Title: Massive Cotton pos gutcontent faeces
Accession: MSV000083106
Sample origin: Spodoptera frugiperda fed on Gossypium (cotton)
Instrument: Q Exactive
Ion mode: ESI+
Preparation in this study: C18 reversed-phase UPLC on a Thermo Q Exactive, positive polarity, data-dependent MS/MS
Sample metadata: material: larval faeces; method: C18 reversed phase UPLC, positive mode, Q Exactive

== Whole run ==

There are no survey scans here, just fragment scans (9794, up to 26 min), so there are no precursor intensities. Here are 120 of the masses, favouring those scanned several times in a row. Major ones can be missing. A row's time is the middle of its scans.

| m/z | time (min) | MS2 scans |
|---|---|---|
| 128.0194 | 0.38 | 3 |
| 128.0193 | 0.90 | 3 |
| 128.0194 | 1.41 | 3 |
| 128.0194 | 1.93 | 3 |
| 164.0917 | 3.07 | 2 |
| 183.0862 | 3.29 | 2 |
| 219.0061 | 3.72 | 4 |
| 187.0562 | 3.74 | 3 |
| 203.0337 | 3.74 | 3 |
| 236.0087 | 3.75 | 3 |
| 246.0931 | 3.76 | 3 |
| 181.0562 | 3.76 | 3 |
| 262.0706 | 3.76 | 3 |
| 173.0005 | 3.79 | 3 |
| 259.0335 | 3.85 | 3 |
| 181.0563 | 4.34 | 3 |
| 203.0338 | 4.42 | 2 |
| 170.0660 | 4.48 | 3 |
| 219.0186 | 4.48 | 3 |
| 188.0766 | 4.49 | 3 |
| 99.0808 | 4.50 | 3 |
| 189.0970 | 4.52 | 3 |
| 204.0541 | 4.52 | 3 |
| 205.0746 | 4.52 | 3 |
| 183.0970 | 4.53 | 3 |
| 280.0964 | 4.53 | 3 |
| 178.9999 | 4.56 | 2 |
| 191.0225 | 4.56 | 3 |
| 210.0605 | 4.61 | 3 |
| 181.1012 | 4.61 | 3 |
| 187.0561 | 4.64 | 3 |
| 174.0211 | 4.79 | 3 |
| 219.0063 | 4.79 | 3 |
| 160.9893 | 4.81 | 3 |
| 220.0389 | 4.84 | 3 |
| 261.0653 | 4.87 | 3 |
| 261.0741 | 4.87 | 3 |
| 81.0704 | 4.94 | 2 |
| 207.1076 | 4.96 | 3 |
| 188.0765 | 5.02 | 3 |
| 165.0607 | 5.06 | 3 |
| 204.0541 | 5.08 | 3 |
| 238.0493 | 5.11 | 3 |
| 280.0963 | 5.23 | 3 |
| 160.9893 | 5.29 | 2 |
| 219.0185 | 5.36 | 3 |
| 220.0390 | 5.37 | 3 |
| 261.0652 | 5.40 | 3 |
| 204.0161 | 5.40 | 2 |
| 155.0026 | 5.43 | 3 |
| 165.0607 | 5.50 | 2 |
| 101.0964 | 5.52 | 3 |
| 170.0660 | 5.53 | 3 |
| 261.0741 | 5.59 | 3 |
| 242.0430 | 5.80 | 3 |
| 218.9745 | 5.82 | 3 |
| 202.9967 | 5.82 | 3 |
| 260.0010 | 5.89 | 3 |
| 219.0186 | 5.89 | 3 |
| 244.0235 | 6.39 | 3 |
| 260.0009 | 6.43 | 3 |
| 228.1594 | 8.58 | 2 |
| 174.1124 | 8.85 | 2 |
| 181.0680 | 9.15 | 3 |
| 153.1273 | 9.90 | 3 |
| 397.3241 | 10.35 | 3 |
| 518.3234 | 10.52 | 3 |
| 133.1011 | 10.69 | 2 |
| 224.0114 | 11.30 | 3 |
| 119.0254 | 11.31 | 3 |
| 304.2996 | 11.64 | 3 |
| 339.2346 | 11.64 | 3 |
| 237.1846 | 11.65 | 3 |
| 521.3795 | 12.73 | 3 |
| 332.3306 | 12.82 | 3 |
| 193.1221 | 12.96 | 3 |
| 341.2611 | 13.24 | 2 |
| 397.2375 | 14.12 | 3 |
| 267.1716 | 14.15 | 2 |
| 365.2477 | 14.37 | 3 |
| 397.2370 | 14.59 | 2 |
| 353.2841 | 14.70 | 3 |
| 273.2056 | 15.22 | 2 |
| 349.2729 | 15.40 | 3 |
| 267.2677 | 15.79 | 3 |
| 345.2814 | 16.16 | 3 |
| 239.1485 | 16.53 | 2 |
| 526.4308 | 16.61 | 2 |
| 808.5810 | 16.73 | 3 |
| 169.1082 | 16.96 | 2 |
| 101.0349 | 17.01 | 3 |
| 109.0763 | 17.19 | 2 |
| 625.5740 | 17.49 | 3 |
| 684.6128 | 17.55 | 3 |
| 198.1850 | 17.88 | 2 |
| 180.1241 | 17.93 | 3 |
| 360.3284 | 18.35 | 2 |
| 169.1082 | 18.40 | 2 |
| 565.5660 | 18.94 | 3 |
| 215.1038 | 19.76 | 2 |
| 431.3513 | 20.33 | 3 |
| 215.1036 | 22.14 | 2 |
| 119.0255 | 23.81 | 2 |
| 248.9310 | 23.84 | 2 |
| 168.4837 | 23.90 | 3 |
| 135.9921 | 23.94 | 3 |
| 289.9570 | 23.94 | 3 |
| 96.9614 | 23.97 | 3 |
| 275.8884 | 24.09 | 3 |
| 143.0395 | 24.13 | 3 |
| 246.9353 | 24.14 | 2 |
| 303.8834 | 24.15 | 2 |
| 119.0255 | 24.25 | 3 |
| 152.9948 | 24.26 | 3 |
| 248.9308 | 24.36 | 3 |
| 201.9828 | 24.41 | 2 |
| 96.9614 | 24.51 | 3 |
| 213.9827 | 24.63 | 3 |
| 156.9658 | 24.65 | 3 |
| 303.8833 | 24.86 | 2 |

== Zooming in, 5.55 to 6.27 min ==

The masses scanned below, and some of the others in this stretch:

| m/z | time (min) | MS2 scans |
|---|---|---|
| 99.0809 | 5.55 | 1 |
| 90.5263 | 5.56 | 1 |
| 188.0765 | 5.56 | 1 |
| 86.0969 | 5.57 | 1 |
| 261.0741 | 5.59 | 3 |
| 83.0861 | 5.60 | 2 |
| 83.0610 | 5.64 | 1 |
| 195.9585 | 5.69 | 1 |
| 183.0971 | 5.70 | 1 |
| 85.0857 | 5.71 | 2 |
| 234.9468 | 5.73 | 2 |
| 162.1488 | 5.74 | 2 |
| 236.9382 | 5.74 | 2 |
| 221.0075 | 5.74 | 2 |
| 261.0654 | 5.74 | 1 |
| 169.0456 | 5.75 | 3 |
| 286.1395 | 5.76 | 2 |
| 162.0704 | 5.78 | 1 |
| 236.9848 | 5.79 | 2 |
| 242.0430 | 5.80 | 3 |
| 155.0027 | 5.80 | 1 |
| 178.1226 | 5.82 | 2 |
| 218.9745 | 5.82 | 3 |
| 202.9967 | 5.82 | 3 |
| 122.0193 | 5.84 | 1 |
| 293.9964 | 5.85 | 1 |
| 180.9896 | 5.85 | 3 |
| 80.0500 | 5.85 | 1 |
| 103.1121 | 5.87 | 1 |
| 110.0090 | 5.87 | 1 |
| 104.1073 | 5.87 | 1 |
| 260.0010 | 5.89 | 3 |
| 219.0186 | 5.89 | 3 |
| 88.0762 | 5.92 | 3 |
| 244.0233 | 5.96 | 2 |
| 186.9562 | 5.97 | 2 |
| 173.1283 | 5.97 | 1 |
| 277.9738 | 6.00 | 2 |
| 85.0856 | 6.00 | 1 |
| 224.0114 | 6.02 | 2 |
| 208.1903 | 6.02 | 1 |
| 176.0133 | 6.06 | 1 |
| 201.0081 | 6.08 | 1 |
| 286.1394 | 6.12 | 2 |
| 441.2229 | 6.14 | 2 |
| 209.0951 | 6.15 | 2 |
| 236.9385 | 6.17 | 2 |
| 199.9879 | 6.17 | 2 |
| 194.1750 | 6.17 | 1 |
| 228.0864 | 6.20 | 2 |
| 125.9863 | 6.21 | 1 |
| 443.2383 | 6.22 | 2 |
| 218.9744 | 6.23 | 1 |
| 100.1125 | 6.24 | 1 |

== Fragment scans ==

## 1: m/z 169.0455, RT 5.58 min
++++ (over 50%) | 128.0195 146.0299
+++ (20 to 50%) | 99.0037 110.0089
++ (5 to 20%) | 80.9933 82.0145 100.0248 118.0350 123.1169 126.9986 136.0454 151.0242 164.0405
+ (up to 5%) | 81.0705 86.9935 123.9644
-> Likely magnesium adduct ion: MgC5H9N2O3+. This scan alone may not settle the call.

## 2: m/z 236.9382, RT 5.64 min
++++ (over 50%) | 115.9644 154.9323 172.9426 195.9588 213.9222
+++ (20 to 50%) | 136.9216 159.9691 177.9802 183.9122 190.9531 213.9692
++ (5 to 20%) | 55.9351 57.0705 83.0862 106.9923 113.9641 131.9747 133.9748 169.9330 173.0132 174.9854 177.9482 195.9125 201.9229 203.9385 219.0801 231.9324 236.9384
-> Likely inorganic or metal-containing ion.

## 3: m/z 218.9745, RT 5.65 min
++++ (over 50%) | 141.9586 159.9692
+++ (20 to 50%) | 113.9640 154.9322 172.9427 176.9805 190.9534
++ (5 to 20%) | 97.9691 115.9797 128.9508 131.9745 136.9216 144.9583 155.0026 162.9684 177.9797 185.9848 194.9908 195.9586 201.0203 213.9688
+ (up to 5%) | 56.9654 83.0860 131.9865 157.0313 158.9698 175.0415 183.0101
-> Likely inorganic or metal-containing ion.

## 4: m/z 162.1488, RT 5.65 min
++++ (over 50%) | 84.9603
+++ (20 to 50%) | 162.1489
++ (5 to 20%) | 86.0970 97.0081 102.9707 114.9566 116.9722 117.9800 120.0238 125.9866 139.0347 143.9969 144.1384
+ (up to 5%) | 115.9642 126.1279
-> Tentative composition C8H20NO2+. Much of the strong signal is not assigned to this ion.

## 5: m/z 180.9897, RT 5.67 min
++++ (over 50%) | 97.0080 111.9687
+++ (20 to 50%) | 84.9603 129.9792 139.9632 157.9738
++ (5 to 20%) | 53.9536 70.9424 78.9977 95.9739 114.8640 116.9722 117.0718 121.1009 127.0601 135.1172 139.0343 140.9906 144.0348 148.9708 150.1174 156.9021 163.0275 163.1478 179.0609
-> Likely inorganic or metal-containing ion.

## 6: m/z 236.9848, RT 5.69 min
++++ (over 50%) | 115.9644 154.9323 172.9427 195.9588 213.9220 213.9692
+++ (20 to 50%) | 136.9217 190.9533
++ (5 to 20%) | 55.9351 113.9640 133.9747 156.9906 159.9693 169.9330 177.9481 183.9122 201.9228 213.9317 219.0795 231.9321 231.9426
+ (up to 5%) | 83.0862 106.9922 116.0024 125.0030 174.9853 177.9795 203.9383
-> Likely inorganic or metal-containing ion.

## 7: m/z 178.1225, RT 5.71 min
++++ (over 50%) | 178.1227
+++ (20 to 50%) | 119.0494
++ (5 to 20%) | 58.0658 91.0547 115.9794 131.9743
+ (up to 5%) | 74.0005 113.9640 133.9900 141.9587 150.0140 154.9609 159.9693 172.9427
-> Composition C11H16NO+; not identified further.
Possible structures for C11H16NO [M]+ (probability):
(2-formylphenyl)methyl-trimethylazanium, C[N+](C)(C)Cc1ccccc1C=O 33%
trimethyl(phenacyl)azanium, C[N+](C)(C)CC(=O)c1ccccc1 12%
(4-formylphenyl)methyl-trimethylazanium, C[N+](C)(C)Cc1ccc(C=O)cc1 9%
trimethyl-(4-methylbenzoyl)azanium, Cc1ccc(C(=O)[N+](C)(C)C)cc1 4%
(3-formylphenyl)methyl-trimethylazanium, C[N+](C)(C)Cc1cccc(C=O)c1 3%
not listed 39%
Peaks:
58.0658 = C3H8N+ (loss of C8H8O)
91.0547 = C7H7+ (loss of C4H9NO)
119.0494 = C8H7O+ (loss of C3H9N)
178.1227 = C11H16NO+ (precursor)

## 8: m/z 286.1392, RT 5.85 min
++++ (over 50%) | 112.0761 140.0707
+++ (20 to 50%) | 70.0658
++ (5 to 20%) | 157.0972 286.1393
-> Ion C12H20N3O5+, likely [M+H]+ of C12H19N3O5; structure open. Likely class: Carboxylic acids and derivatives.
Possible structures for C12H19N3O5 [M+H]+ (probability):
CC(=O)N1CCCC1C(=O)NC(CCC(N)=O)C(=O)O (in silico) 15%
not listed 85%
Peaks:
70.0658 = C4H8N+
112.0761 = C6H10NO+ (loss of C6H10N2O4)
140.0707 = C7H10NO2+ (loss of C5H10N2O3)
157.0972 = C7H13N2O2+ (loss of C5H7NO3)
286.1393 = C12H20N3O5+ (precursor)

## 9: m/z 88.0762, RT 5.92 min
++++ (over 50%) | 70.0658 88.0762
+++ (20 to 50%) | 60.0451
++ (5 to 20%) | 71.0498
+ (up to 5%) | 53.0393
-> Ion C4H10NO+, likely [M+H]+ of C4H9NO; structure open.
Possible structures for C4H9NO [M+H]+ (probability):
N-ethylacetamide, CCNC(C)=O 43%
3-methylazetidin-2-ol, CC1CNC1O 6%
1-methylazetidin-2-ol, CN1CCC1O 6%
2-methylazetidin-2-ol, CC1(O)CCN1 4%
not listed 41%
Peaks:
53.0393 = C4H5+ (loss of H2O + NH3)
60.0451 = C2H6NO+ (loss of C2H4)
70.0658 = C4H8N+ (loss of H2O)
71.0498 = C4H7O+ (loss of NH3)
88.0762 = C4H10NO+ (precursor)

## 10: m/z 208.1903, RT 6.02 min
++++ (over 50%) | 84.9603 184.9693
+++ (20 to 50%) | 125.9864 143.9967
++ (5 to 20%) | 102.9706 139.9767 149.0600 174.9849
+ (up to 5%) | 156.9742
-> Likely inorganic or metal-containing ion.

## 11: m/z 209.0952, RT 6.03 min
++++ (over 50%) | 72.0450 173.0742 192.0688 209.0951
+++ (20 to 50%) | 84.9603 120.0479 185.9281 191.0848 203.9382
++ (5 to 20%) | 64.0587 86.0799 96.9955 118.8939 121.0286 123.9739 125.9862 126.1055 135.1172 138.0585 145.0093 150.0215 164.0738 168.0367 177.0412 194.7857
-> Neutral losses: NH3 to 192.0688, H2O to 191.0848, 2 H2O to 173.0742. Ranked ion formulas (unconfirmed): C7H17N2O3S+ 0.86. Top candidate: [M+H]+ of C7H16N2O3S. If C7H17N2O3S+: assigned ions: 192.0688 C7H14NO3S+, 191.0848 C7H15N2O2S+, 173.0742 C7H13N2OS+, 164.0738 C6H14NO2S+, 150.0215 C4H8NO3S+, 138.0585 C4H12NO2S+, 120.0479 C4H10NOS+, 96.9955 CH5O3S+, 72.0450 C3H6NO+. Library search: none.

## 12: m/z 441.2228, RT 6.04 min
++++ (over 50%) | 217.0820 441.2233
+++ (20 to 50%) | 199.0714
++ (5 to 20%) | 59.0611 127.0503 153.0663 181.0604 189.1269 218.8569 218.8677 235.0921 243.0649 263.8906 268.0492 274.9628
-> Fragments with one fitting formula: 153.0663 C7H9N2O2+, 127.0503 C5H7N2O2+, 59.0611 C2H7N2+. Formula: undetermined. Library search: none.

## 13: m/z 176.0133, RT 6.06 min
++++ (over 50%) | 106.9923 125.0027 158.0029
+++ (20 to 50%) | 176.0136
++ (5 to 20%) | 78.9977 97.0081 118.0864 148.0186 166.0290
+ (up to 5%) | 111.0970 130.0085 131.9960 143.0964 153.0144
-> Neutral losses: H2O to 158.0029, CO to 148.0186. Formula: undetermined. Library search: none.

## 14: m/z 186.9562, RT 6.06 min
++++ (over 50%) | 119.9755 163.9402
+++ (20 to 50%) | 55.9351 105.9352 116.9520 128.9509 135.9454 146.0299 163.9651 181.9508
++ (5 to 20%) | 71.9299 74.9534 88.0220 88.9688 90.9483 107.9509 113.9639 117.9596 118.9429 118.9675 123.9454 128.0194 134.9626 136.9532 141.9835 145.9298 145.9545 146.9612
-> Likely inorganic or metal-containing ion.

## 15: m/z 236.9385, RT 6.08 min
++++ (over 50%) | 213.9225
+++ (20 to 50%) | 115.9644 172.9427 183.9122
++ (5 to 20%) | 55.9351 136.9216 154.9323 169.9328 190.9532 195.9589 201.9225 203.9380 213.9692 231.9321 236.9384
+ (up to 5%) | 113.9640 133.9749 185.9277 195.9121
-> Likely inorganic or metal-containing ion.

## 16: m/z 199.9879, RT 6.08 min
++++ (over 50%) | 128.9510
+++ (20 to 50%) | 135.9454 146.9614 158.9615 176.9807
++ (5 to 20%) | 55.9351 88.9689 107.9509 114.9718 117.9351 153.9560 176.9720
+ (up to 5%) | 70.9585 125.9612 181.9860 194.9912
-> Likely inorganic or metal-containing ion.

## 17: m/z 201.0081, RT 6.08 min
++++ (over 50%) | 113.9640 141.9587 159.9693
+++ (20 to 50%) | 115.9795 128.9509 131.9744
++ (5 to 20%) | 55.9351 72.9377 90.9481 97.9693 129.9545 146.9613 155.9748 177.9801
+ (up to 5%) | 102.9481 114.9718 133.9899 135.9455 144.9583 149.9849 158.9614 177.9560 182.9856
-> Likely inorganic or metal-containing ion.

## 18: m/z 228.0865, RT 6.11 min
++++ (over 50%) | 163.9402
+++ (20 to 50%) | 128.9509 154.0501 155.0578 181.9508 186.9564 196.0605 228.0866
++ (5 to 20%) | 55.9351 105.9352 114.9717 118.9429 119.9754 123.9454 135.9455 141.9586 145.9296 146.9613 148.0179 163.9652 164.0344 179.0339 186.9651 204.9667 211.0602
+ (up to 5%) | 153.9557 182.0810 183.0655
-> Tentative composition C10H14NO5+. This spectrum alone may not be enough to confirm it. Much of the strong signal is not assigned to this ion.

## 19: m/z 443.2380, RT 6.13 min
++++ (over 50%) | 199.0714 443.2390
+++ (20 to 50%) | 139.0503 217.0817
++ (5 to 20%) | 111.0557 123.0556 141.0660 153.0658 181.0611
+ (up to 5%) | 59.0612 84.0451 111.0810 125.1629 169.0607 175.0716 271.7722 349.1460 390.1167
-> Fragments with one fitting formula: 141.0660 C6H9N2O2+, 139.0503 C6H7N2O2+, 123.0556 C6H7N2O+, 111.0557 C5H7N2O+. Ranked ion formulas (unconfirmed): C21H35N2O8+ 0.50. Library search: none.

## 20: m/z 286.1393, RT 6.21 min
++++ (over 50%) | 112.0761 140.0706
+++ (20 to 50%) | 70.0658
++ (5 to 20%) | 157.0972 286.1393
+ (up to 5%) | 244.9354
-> Ion C12H20N3O5+, likely [M+H]+ of C12H19N3O5; structure open. Likely class: Carboxylic acids and derivatives.
Possible structures for C12H19N3O5 [M+H]+ (probability):
CC(=O)N1CCCC1C(=O)NC(CCC(N)=O)C(=O)O (in silico) 15%
not listed 85%
Peaks:
70.0658 = C4H8N+
112.0761 = C6H10NO+ (loss of C6H10N2O4)
140.0706 = C7H10NO2+ (loss of C5H10N2O3)
157.0972 = C7H13N2O2+ (loss of C5H7NO3)
286.1393 = C12H20N3O5+ (precursor)

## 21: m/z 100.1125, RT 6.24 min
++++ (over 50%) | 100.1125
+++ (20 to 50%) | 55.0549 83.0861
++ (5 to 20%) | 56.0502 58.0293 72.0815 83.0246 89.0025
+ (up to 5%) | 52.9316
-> Ion C6H14N+, likely [M+H]+ of C6H13N; structure open. Likely class: Organonitrogen compounds.
Possible structures for C6H13N [M+H]+ (probability):
Cyclohexylamine, NC1CCCCC1 17%
1,2-dimethylcyclobutan-1-amine, CC1CCC1(C)N 5%
not listed 78%
Peaks:
55.0549 = C4H7+ (loss of C2H7N)
56.0502 = C3H6N+ (loss of C3H8)
72.0815 = C4H10N+ (loss of C2H4)
83.0861 = C6H11+ (loss of NH3)
100.1125 = C6H14N+ (precursor)

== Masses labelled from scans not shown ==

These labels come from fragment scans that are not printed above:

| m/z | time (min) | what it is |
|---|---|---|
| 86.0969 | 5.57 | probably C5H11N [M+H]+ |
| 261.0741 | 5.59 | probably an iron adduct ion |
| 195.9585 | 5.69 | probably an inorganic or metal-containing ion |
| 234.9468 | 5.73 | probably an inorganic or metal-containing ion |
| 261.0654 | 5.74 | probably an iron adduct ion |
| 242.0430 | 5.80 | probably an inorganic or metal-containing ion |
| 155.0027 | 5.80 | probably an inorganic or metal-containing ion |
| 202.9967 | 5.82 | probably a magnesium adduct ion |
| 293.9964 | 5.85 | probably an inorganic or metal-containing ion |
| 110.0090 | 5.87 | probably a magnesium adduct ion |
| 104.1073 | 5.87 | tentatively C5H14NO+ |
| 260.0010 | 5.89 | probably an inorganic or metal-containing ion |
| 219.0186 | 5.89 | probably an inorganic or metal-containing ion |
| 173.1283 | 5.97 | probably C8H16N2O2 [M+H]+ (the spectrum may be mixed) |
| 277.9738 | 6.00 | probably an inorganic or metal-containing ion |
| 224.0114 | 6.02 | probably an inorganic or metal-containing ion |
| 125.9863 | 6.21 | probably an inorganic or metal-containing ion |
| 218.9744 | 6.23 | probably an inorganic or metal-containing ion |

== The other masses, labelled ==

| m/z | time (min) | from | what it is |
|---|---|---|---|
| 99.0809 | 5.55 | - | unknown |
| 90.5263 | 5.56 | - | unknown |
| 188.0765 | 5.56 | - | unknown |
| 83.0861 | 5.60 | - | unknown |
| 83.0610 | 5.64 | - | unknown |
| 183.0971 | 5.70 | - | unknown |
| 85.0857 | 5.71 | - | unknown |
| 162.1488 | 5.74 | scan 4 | tentatively C8H20NO2+ (the spectrum may be mixed) |
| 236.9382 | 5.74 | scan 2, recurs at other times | probably an inorganic or metal-containing ion (perhaps background, or a peak's tail) |
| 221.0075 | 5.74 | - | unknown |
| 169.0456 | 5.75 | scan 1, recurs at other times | probably a magnesium adduct ion (perhaps background, or a peak's tail) |
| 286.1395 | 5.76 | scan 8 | probably C12H19N3O5 [M+H]+ |
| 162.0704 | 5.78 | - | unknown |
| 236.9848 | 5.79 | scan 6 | probably an inorganic or metal-containing ion |
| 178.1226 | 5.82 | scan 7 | C11H16NO+ |
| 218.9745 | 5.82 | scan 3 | probably an inorganic or metal-containing ion |
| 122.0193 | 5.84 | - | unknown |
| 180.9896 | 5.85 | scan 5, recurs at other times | probably an inorganic or metal-containing ion (perhaps background, or a peak's tail) |
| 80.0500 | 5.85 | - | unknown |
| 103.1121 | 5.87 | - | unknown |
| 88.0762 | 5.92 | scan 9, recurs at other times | probably C4H9NO [M+H]+ (perhaps background, or a peak's tail) |
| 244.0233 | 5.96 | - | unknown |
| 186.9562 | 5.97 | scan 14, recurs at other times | probably an inorganic or metal-containing ion (perhaps background, or a peak's tail) |
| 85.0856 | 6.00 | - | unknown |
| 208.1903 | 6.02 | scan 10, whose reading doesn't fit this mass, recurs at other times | unknown (perhaps background, or a peak's tail) |
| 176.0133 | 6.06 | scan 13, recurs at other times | unknown (perhaps background, or a peak's tail) |
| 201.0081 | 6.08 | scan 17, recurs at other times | probably an inorganic or metal-containing ion (perhaps background, or a peak's tail) |
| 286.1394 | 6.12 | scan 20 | probably C12H19N3O5 [M+H]+ |
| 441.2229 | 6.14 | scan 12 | unknown |
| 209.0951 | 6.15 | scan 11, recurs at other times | unknown (perhaps background, or a peak's tail) |
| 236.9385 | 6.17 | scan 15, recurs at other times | probably an inorganic or metal-containing ion (perhaps background, or a peak's tail) |
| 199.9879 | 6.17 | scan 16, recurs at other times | probably an inorganic or metal-containing ion (perhaps background, or a peak's tail) |
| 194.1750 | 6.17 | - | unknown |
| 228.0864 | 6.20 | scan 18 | tentatively C10H14NO5+ (the spectrum may be mixed) |
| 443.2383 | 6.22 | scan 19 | unknown |
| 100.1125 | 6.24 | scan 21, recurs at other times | probably C6H13N [M+H]+ (perhaps background, or a peak's tail) |